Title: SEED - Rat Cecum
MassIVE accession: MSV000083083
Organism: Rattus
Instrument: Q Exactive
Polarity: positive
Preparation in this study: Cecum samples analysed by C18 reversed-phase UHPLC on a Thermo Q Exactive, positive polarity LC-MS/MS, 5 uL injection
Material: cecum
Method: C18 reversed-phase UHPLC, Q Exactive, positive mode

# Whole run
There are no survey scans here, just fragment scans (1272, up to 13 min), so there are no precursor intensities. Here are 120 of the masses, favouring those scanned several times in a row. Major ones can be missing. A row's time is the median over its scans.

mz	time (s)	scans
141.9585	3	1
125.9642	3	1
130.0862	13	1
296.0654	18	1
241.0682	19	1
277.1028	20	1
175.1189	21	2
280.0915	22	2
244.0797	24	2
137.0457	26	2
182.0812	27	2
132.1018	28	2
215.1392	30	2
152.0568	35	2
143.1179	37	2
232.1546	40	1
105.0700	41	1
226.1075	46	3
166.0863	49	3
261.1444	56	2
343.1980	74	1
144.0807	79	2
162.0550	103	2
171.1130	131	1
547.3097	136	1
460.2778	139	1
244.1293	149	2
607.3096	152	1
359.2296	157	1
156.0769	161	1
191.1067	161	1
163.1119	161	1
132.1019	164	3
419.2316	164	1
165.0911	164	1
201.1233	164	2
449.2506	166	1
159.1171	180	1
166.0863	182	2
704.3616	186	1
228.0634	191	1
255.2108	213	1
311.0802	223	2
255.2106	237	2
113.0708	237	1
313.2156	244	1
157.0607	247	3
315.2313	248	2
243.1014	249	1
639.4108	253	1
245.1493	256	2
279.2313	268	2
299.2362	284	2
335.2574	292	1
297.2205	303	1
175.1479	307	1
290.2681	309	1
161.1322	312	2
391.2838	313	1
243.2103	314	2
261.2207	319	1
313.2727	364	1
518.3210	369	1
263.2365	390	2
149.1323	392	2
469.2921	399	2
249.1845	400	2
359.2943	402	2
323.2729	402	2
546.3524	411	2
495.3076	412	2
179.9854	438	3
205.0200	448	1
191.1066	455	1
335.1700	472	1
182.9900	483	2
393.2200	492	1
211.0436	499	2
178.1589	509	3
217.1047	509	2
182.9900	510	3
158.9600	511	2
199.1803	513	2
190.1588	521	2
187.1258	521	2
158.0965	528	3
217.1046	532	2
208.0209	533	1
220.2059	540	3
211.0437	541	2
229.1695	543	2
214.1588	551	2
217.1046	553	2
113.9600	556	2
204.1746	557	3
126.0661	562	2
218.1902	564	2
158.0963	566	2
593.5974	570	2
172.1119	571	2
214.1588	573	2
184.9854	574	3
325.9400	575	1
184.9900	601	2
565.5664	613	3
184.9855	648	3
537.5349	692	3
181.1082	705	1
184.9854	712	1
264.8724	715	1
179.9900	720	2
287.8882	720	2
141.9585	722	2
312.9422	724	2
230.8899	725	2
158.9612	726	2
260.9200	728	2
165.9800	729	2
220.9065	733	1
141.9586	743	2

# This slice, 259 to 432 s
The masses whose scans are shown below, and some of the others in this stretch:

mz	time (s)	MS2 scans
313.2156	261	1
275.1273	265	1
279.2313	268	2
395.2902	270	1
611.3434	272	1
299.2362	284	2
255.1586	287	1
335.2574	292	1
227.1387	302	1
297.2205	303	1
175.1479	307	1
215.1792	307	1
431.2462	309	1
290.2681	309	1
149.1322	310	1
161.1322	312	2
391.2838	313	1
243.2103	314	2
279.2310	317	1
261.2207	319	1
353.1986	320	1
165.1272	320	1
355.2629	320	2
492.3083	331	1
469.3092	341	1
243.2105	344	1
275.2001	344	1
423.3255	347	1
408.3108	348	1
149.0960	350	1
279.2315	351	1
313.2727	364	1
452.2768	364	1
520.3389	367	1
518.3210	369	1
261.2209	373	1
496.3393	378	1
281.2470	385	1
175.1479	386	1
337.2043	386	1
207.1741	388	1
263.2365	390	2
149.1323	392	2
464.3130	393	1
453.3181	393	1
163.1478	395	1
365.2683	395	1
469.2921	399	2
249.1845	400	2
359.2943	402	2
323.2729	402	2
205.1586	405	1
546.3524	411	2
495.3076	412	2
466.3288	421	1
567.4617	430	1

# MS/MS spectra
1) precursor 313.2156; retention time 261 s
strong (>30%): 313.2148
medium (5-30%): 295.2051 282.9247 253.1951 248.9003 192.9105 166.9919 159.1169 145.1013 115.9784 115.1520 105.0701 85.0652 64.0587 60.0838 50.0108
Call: Ion formula C21H29O2+; adduct and structure open.
Annotated peaks: 85.0652 C5H9O+; 105.0701 C8H9+; 145.1013 C11H13+; 159.1169 C12H15+; 253.1951 C19H25+ loss of C2H4O2; 295.2051 C21H27O+ loss of H2O; 313.2148 C21H29O2+ (precursor)

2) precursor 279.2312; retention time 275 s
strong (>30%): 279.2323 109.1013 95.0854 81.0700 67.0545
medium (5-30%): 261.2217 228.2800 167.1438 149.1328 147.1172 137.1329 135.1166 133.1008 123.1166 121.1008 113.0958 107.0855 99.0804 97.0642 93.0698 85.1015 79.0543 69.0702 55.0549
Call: Ion formula C18H31O2+; adduct and structure open. Likely class: Fatty Acyls.
Annotated peaks: 55.0549 C4H7+; 67.0545 C5H7+; 69.0702 C5H9+; 79.0543 C6H7+; 81.0700 C6H9+; 85.1015 C6H13+; 93.0698 C7H9+; 95.0854 C7H11+; 97.0642 C6H9O+; 99.0804 C6H11O+; 107.0855 C8H11+; 109.1013 C8H13+; 113.0958 C7H13O+; 121.1008 C9H13+; 123.1166 C9H15+; 133.1008 C10H13+; 135.1166 C10H15+; 137.1329 C10H17+; 147.1172 C11H15+; 149.1328 C11H17+; 167.1438 C11H19O+; 261.2217 C18H29O+ loss of H2O; 279.2323 C18H31O2+ (precursor)

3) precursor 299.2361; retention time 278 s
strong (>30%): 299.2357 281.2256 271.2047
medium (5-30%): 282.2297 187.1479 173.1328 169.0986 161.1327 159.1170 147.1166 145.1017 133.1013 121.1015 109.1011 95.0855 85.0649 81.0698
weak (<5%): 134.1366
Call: Ion formula C21H31O+; adduct and structure open. Likely class: Steroids and steroid derivatives.
Ranked candidates: 5beta-pregnan-3,20-dione, CC(=O)C1CCC2C3CCC4CC(=O)CCC4(C)C3CCC12C as [M+H-H2O]+, p=36%; CC1=CCC2=C3CCC4CC(=O)CCC4(C)C3CCC2(C)C1 as [M+H]+, p=4%; C=C=C1CCC2C3CC=C4CC(O)CCC4(C)C3CCC12C as [M+H]+, p=4%; other, p=56%
Annotated peaks: 81.0698 C6H9+; 85.0649 C5H9O+; 95.0855 C7H11+; 109.1011 C8H13+; 121.1015 C9H13+; 133.1013 C10H13+; 145.1017 C11H13+; 147.1166 C11H15+; 159.1170 C12H15+; 161.1327 C12H17+; 173.1328 C13H17+; 187.1479 C14H19+; 271.2047 C19H27O+ loss of C2H4; 281.2256 C21H29+ loss of H2O; 299.2357 C21H31O+ (precursor)

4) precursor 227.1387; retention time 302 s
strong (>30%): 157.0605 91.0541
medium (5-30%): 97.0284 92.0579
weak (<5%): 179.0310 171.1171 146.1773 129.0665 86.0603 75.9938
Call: C11H19N2O3+; most likely C11H18N2O3 as [M+H]+. No structure assigned. Likely class: Azolidines.
Annotated peaks: 86.0603 C4H8NO+; 91.0541 C7H7+; 97.0284 C5H5O2+; 129.0665 C5H9N2O2+ loss of C6H10O; 157.0605 C6H9N2O3+ loss of C5H10

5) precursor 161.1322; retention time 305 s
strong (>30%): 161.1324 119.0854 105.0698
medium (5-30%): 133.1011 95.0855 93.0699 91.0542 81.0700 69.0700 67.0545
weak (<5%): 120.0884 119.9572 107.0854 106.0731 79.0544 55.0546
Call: Ion formula C12H17+; adduct and structure open.
Annotated peaks: 67.0545 C5H7+ loss of C7H10; 69.0700 C5H9+ loss of C7H8; 79.0544 C6H7+ loss of C6H10; 81.0700 C6H9+ loss of C6H8; 91.0542 C7H7+ loss of C5H10; 93.0699 C7H9+ loss of C5H8; 95.0855 C7H11+ loss of C5H6; 105.0698 C8H9+ loss of C4H8; 107.0854 C8H11+ loss of C4H6; 119.0854 C9H11+ loss of C3H6; 133.1011 C10H13+ loss of C2H4; 161.1324 C12H17+ (precursor)

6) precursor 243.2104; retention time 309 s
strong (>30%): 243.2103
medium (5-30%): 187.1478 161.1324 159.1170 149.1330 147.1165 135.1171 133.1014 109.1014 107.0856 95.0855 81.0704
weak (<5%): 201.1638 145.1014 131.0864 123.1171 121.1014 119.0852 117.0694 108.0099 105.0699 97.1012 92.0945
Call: Ion formula C18H27+; adduct and structure open.
Annotated peaks: 81.0704 C6H9+; 95.0855 C7H11+; 97.1012 C7H13+; 105.0699 C8H9+; 107.0856 C8H11+; 109.1014 C8H13+; 117.0694 C9H9+; 119.0852 C9H11+; 121.1014 C9H13+; 123.1171 C9H15+; 131.0864 C10H11+; 133.1014 C10H13+; 135.1171 C10H15+; 145.1014 C11H13+ loss of C7H14; 147.1165 C11H15+ loss of C7H12; 149.1330 C11H17+ loss of C7H10; 159.1170 C12H15+ loss of C6H12; 161.1324 C12H17+ loss of C6H10; 187.1478 C14H19+ loss of C4H8; 201.1638 C15H21+ loss of C3H6; 243.2103 C18H27+ (precursor)

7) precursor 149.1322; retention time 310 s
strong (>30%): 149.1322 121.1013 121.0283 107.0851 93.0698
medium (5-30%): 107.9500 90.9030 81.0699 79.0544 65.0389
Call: Ion formula C11H17+; adduct and structure open.
Annotated peaks: 65.0389 C5H5+ loss of C6H12; 79.0544 C6H7+ loss of C5H10; 81.0699 C6H9+ loss of C5H8; 93.0698 C7H9+ loss of C4H8; 107.0851 C8H11+ loss of C3H6; 121.1013 C9H13+ loss of C2H4; 149.1322 C11H17+ (precursor)

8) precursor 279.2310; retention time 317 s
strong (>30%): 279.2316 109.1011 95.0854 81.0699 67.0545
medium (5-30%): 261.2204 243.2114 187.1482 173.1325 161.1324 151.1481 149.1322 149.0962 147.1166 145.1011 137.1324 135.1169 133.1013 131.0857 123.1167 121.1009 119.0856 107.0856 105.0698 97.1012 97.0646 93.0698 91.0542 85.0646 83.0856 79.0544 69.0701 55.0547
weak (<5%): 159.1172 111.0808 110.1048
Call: Ion formula C18H31O2+; adduct and structure open. Likely class: Fatty Acyls.
Annotated peaks: 55.0547 C4H7+; 67.0545 C5H7+; 69.0701 C5H9+; 79.0544 C6H7+; 81.0699 C6H9+; 83.0856 C6H11+; 85.0646 C5H9O+; 91.0542 C7H7+; 93.0698 C7H9+; 95.0854 C7H11+; 97.0646 C6H9O+; 97.1012 C7H13+; 105.0698 C8H9+; 107.0856 C8H11+; 109.1011 C8H13+; 119.0856 C9H11+; 121.1009 C9H13+; 123.1167 C9H15+; 131.0857 C10H11+; 133.1013 C10H13+; 135.1169 C10H15+; 137.1324 C10H17+; 145.1011 C11H13+; 147.1166 C11H15+; 149.0962 C10H13O+; 149.1322 C11H17+; 151.1481 C11H19+; 161.1324 C12H17+; 243.2114 C18H27+ loss of 2 H2O; 261.2204 C18H29O+ loss of H2O; 279.2316 C18H31O2+ (precursor)

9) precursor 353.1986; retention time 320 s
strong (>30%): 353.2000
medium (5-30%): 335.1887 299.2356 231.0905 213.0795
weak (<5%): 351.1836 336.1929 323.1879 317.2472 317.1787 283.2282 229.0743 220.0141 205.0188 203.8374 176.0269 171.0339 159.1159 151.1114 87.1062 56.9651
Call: Reads as metal adduct ion.

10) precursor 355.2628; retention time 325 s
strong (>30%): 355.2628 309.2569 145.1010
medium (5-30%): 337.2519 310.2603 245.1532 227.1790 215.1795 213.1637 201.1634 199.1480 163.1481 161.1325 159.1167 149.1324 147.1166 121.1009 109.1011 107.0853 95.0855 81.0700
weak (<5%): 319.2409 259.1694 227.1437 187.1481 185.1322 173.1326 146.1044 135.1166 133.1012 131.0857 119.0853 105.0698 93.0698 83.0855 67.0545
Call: Ion formula C24H35O2+; adduct and structure open. Likely class: Steroids and steroid derivatives.
Annotated peaks: 81.0700 C6H9+; 93.0698 C7H9+; 95.0855 C7H11+; 105.0698 C8H9+; 107.0853 C8H11+; 109.1011 C8H13+; 121.1009 C9H13+; 133.1012 C10H13+; 135.1166 C10H15+; 145.1010 C11H13+; 147.1166 C11H15+; 149.1324 C11H17+; 159.1167 C12H15+; 161.1325 C12H17+; 163.1481 C12H19+; 199.1480 C15H19+; 201.1634 C15H21+; 213.1637 C16H21+; 215.1795 C16H23+; 227.1790 C17H23+; 245.1532 C16H21O2+; 309.2569 C23H33+ loss of CH2O2; 337.2519 C24H33O+ loss of H2O; 355.2628 C24H35O2+ (precursor)

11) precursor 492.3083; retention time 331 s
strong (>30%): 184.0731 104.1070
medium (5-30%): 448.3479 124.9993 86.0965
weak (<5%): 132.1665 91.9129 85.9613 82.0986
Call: lysophosphatidylcholine; LPC 16:2; C24H46NO7P; [M+H]+.
Annotated peaks: 86.0965 C5H12N+; 104.1070 C5H14NO+; 124.9993 C2H6O4P+; 184.0731 C5H15NO4P+

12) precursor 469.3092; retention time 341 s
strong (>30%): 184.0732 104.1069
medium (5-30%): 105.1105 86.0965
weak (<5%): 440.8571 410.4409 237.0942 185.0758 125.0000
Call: Ion formula probably C22H47NO7P+. What was isolated is the M+1 isotope of that ion.

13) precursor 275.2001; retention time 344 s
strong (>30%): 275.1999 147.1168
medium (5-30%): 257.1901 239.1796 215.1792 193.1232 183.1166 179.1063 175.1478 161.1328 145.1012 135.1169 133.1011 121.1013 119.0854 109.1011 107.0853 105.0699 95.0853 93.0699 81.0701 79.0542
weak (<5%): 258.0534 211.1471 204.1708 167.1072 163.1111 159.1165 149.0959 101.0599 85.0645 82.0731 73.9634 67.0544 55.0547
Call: Ion formula C18H27O2+; adduct and structure open. Likely class: Fatty Acyls.
Annotated peaks: 55.0547 C4H7+; 67.0544 C5H7+; 79.0542 C6H7+; 81.0701 C6H9+; 85.0645 C5H9O+; 93.0699 C7H9+; 95.0853 C7H11+; 101.0599 C5H9O2+; 105.0699 C8H9+; 107.0853 C8H11+; 109.1011 C8H13+; 119.0854 C9H11+; 121.1013 C9H13+; 133.1011 C10H13+; 135.1169 C10H15+; 145.1012 C11H13+; 147.1168 C11H15+; 149.0959 C10H13O+; 159.1165 C12H15+; 161.1328 C12H17+; 163.1111 C11H15O+; 167.1072 C10H15O2+; 175.1478 C13H19+; 179.1063 C11H15O2+ loss of C7H12; 193.1232 C12H17O2+ loss of C6H10; 211.1471 C16H19+; 215.1792 C16H23+ loss of C2H4O2; 239.1796 C18H23+ loss of 2 H2O; 257.1901 C18H25O+ loss of H2O; 275.1999 C18H27O2+ (precursor)

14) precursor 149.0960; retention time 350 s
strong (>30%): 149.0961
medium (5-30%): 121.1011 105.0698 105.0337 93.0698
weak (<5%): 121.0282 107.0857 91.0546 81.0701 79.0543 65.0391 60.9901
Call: Ion formula C10H13O+; adduct and structure open.
Annotated peaks: 79.0543 C6H7+ loss of C4H6O; 91.0546 C7H7+ loss of C3H6O; 93.0698 C7H9+ loss of C3H4O; 105.0337 C7H5O+ loss of C3H8; 105.0698 C8H9+ loss of C2H4O; 107.0857 C8H11+ loss of C2H2O; 121.1011 C9H13+ loss of CO; 149.0961 C10H13O+ (precursor)

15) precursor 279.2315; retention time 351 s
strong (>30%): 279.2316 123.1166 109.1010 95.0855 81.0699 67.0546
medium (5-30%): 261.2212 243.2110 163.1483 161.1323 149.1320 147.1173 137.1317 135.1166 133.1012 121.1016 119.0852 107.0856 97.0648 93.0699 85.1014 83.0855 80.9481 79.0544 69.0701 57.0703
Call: Ion formula C18H31O2+; adduct and structure open. Likely class: Fatty Acyls.
Annotated peaks: 57.0703 C4H9+; 67.0546 C5H7+; 69.0701 C5H9+; 79.0544 C6H7+; 81.0699 C6H9+; 83.0855 C6H11+; 85.1014 C6H13+; 93.0699 C7H9+; 95.0855 C7H11+; 97.0648 C6H9O+; 107.0856 C8H11+; 109.1010 C8H13+; 119.0852 C9H11+; 121.1016 C9H13+; 123.1166 C9H15+; 133.1012 C10H13+; 135.1166 C10H15+; 137.1317 C10H17+; 147.1173 C11H15+; 149.1320 C11H17+; 161.1323 C12H17+; 163.1483 C12H19+; 243.2110 C18H27+ loss of 2 H2O; 261.2212 C18H29O+ loss of H2O; 279.2316 C18H31O2+ (precursor)

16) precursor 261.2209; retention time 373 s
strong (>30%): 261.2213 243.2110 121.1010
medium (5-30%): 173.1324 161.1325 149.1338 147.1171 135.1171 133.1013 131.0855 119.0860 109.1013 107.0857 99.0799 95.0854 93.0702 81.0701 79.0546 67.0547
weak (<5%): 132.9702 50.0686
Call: Ion formula C18H29O+; adduct and structure open.
Annotated peaks: 67.0547 C5H7+; 79.0546 C6H7+; 81.0701 C6H9+; 93.0702 C7H9+; 95.0854 C7H11+; 99.0799 C6H11O+; 107.0857 C8H11+; 109.1013 C8H13+; 119.0860 C9H11+; 121.1010 C9H13+; 131.0855 C10H11+; 133.1013 C10H13+; 135.1171 C10H15+; 147.1171 C11H15+; 161.1325 C12H17+; 173.1324 C13H17+ loss of C5H12O; 243.2110 C18H27+ loss of H2O; 261.2213 C18H29O+ (precursor)

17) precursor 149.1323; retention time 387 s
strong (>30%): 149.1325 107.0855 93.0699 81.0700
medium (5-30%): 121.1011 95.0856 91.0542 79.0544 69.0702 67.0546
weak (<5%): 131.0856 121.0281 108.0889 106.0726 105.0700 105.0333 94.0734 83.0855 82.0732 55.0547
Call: Ion formula C11H17+; adduct and structure open.
Annotated peaks: 55.0547 C4H7+ loss of C7H10; 67.0546 C5H7+ loss of C6H10; 69.0702 C5H9+ loss of C6H8; 79.0544 C6H7+ loss of C5H10; 81.0700 C6H9+ loss of C5H8; 91.0542 C7H7+ loss of C4H10; 93.0699 C7H9+ loss of C4H8; 95.0856 C7H11+ loss of C4H6; 105.0700 C8H9+ loss of C3H8; 107.0855 C8H11+ loss of C3H6; 121.1011 C9H13+ loss of C2H4; 149.1325 C11H17+ (precursor)

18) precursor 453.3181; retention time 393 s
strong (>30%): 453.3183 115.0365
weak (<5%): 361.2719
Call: Ion formula C24H46NaO6+; adduct and structure open.
Annotated peaks: 115.0365 C3H8NaO3+; 361.2719 C21H38NaO3+ loss of C3H8O3; 453.3183 C24H46NaO6+ (precursor)

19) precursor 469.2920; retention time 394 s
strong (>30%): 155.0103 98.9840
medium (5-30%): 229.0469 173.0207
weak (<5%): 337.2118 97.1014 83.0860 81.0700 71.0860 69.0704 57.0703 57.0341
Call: [M+H]+ of LPG O-16:1, C22H45O8P.
Annotated peaks: 69.0704 C5H9+; 71.0860 C5H11+; 98.9840 H4O4P+; 155.0103 C3H8O5P+; 173.0207 C3H10O6P+; 229.0469 C6H14O7P+

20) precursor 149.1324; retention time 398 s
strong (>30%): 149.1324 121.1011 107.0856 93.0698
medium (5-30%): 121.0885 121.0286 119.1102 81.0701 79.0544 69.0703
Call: Ion formula C11H17+; adduct and structure open.
Annotated peaks: 69.0703 C5H9+ loss of C6H8; 79.0544 C6H7+ loss of C5H10; 81.0701 C6H9+ loss of C5H8; 93.0698 C7H9+ loss of C4H8; 107.0856 C8H11+ loss of C3H6; 121.1011 C9H13+ loss of C2H4; 149.1324 C11H17+ (precursor)

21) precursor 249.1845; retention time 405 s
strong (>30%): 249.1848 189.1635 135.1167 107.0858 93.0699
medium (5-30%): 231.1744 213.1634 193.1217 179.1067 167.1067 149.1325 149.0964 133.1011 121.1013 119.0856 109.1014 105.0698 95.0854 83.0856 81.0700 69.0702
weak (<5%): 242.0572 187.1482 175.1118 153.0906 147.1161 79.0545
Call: Ion formula C16H25O2+; adduct and structure open.
Annotated peaks: 69.0702 C5H9+; 79.0545 C6H7+; 81.0700 C6H9+; 83.0856 C6H11+; 93.0699 C7H9+; 95.0854 C7H11+; 105.0698 C8H9+; 107.0858 C8H11+; 109.1014 C8H13+; 119.0856 C9H11+; 121.1013 C9H13+; 133.1011 C10H13+; 135.1167 C10H15+; 147.1161 C11H15+; 149.0964 C10H13O+; 149.1325 C11H17+; 153.0906 C9H13O2+ loss of C7H12; 167.1067 C10H15O2+ loss of C6H10; 175.1118 C12H15O+ loss of C4H10O; 179.1067 C11H15O2+ loss of C5H10; 187.1482 C14H19+ loss of C2H6O2; 189.1635 C14H21+ loss of C2H4O2; 193.1217 C12H17O2+ loss of C4H8; 213.1634 C16H21+ loss of 2 H2O; 231.1744 C16H23O+ loss of H2O; 249.1848 C16H25O2+ (precursor)

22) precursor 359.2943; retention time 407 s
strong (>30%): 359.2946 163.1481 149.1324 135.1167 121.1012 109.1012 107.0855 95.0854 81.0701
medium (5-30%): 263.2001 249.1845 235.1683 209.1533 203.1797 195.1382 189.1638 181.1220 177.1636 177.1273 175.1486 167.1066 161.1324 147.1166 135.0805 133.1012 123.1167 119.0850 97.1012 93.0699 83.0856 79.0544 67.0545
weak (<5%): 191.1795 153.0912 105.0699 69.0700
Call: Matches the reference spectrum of Lithocholic acid. Formula C24H40O3, ion [M+H-H2O]+, structure CC(CCC(=O)O)C1CCC2C3CCC4CC(O)CCC4(C)C3CCC12C. Stereochemistry is not determined. Compound class: Lipids and lipid-like molecules / Steroids and steroid derivatives.
Annotated peaks: 67.0545 C5H7+; 69.0700 C5H9+; 79.0544 C6H7+; 81.0701 C6H9+; 83.0856 C6H11+; 93.0699 C7H9+; 95.0854 C7H11+; 97.1012 C7H13+; 105.0699 C8H9+; 107.0855 C8H11+; 109.1012 C8H13+; 119.0850 C9H11+; 121.1012 C9H13+; 123.1167 C9H15+; 133.1012 C10H13+; 135.0805 C9H11O+; 135.1167 C10H15+; 147.1166 C11H15+; 149.1324 C11H17+; 153.0912 C9H13O2+; 161.1324 C12H17+; 163.1481 C12H19+; 167.1066 C10H15O2+; 175.1486 C13H19+; 177.1273 C12H17O+; 177.1636 C13H21+; 181.1220 C11H17O2+; 189.1638 C14H21+; 195.1382 C12H19O2+; 203.1797 C15H23+; 209.1533 C13H21O2+; 235.1683 C15H23O2+; 249.1845 C16H25O2+; 263.2001 C17H27O2+ loss of C7H12; 359.2946 C24H39O2+ (precursor)

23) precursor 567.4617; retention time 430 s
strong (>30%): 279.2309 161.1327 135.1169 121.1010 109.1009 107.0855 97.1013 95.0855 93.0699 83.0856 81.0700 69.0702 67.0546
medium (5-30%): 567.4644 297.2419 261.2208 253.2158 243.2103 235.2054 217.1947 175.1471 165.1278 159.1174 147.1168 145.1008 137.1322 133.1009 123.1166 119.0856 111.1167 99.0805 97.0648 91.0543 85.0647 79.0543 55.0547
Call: Ion formula probably C34H63O6+.
Annotated peaks: 55.0547 C4H7+; 67.0546 C5H7+; 69.0702 C5H9+; 79.0543 C6H7+; 81.0700 C6H9+; 83.0856 C6H11+; 85.0647 C5H9O+; 91.0543 C7H7+; 93.0699 C7H9+; 95.0855 C7H11+; 97.0648 C6H9O+; 97.1013 C7H13+; 99.0805 C6H11O+; 107.0855 C8H11+; 109.1009 C8H13+; 111.1167 C8H15+; 119.0856 C9H11+; 121.1010 C9H13+; 123.1166 C9H15+; 133.1009 C10H13+; 135.1169 C10H15+; 137.1322 C10H17+; 145.1008 C11H13+; 147.1168 C11H15+; 159.1174 C12H15+; 161.1327 C12H17+; 165.1278 C11H17O+; 175.1471 C13H19+; 217.1947 C16H25+; 235.2054 C16H27O+; 243.2103 C18H27+; 253.2158 C16H29O2+; 261.2208 C18H29O+; 279.2309 C18H31O2+; 297.2419 C18H33O3+; 567.4644 C34H63O6+ (precursor)

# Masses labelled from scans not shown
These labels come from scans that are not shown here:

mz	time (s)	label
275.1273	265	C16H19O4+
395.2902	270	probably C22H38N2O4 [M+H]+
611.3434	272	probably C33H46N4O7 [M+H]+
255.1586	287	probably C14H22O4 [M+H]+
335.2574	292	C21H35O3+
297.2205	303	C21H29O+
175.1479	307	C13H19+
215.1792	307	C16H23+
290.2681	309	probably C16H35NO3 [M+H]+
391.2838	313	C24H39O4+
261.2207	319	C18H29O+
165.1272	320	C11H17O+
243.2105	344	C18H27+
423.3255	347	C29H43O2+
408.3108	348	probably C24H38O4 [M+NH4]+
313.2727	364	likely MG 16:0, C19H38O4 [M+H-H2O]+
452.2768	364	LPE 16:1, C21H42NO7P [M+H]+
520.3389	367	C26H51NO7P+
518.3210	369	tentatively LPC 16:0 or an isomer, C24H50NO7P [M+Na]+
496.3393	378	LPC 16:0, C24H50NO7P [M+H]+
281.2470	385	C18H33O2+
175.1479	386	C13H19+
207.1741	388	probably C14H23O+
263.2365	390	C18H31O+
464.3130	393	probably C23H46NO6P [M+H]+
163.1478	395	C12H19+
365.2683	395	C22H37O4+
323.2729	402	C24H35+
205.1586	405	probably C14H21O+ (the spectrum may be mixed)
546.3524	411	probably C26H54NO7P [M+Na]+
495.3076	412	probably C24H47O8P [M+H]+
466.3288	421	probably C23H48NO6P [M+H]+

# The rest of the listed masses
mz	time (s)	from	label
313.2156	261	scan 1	C21H29O2+
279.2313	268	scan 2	C18H31O2+
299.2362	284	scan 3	C21H31O+
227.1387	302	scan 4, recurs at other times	probably C11H18N2O3 [M+H]+ (perhaps background, or a peak's tail)
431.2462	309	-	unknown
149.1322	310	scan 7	C11H17+
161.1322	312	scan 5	C12H17+
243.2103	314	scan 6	C18H27+
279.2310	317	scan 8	C18H31O2+
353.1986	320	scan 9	probably a metal adduct ion
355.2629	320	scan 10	C24H35O2+
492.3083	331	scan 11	LPC 16:2, C24H46NO7P [M+H]+
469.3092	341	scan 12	perhaps an isotope peak of C22H47NO7P+
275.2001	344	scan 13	C18H27O2+
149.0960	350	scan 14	C10H13O+
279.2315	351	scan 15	C18H31O2+
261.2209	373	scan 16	C18H29O+
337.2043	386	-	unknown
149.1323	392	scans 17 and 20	C11H17+
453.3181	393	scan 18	C24H46NaO6+
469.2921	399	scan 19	LPG O-16:1, C22H45O8P [M+H]+
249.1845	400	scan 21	C16H25O2+
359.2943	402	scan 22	putatively Lithocholic acid, C24H40O3 [M+H-H2O]+
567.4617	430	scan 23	tentatively C34H63O6+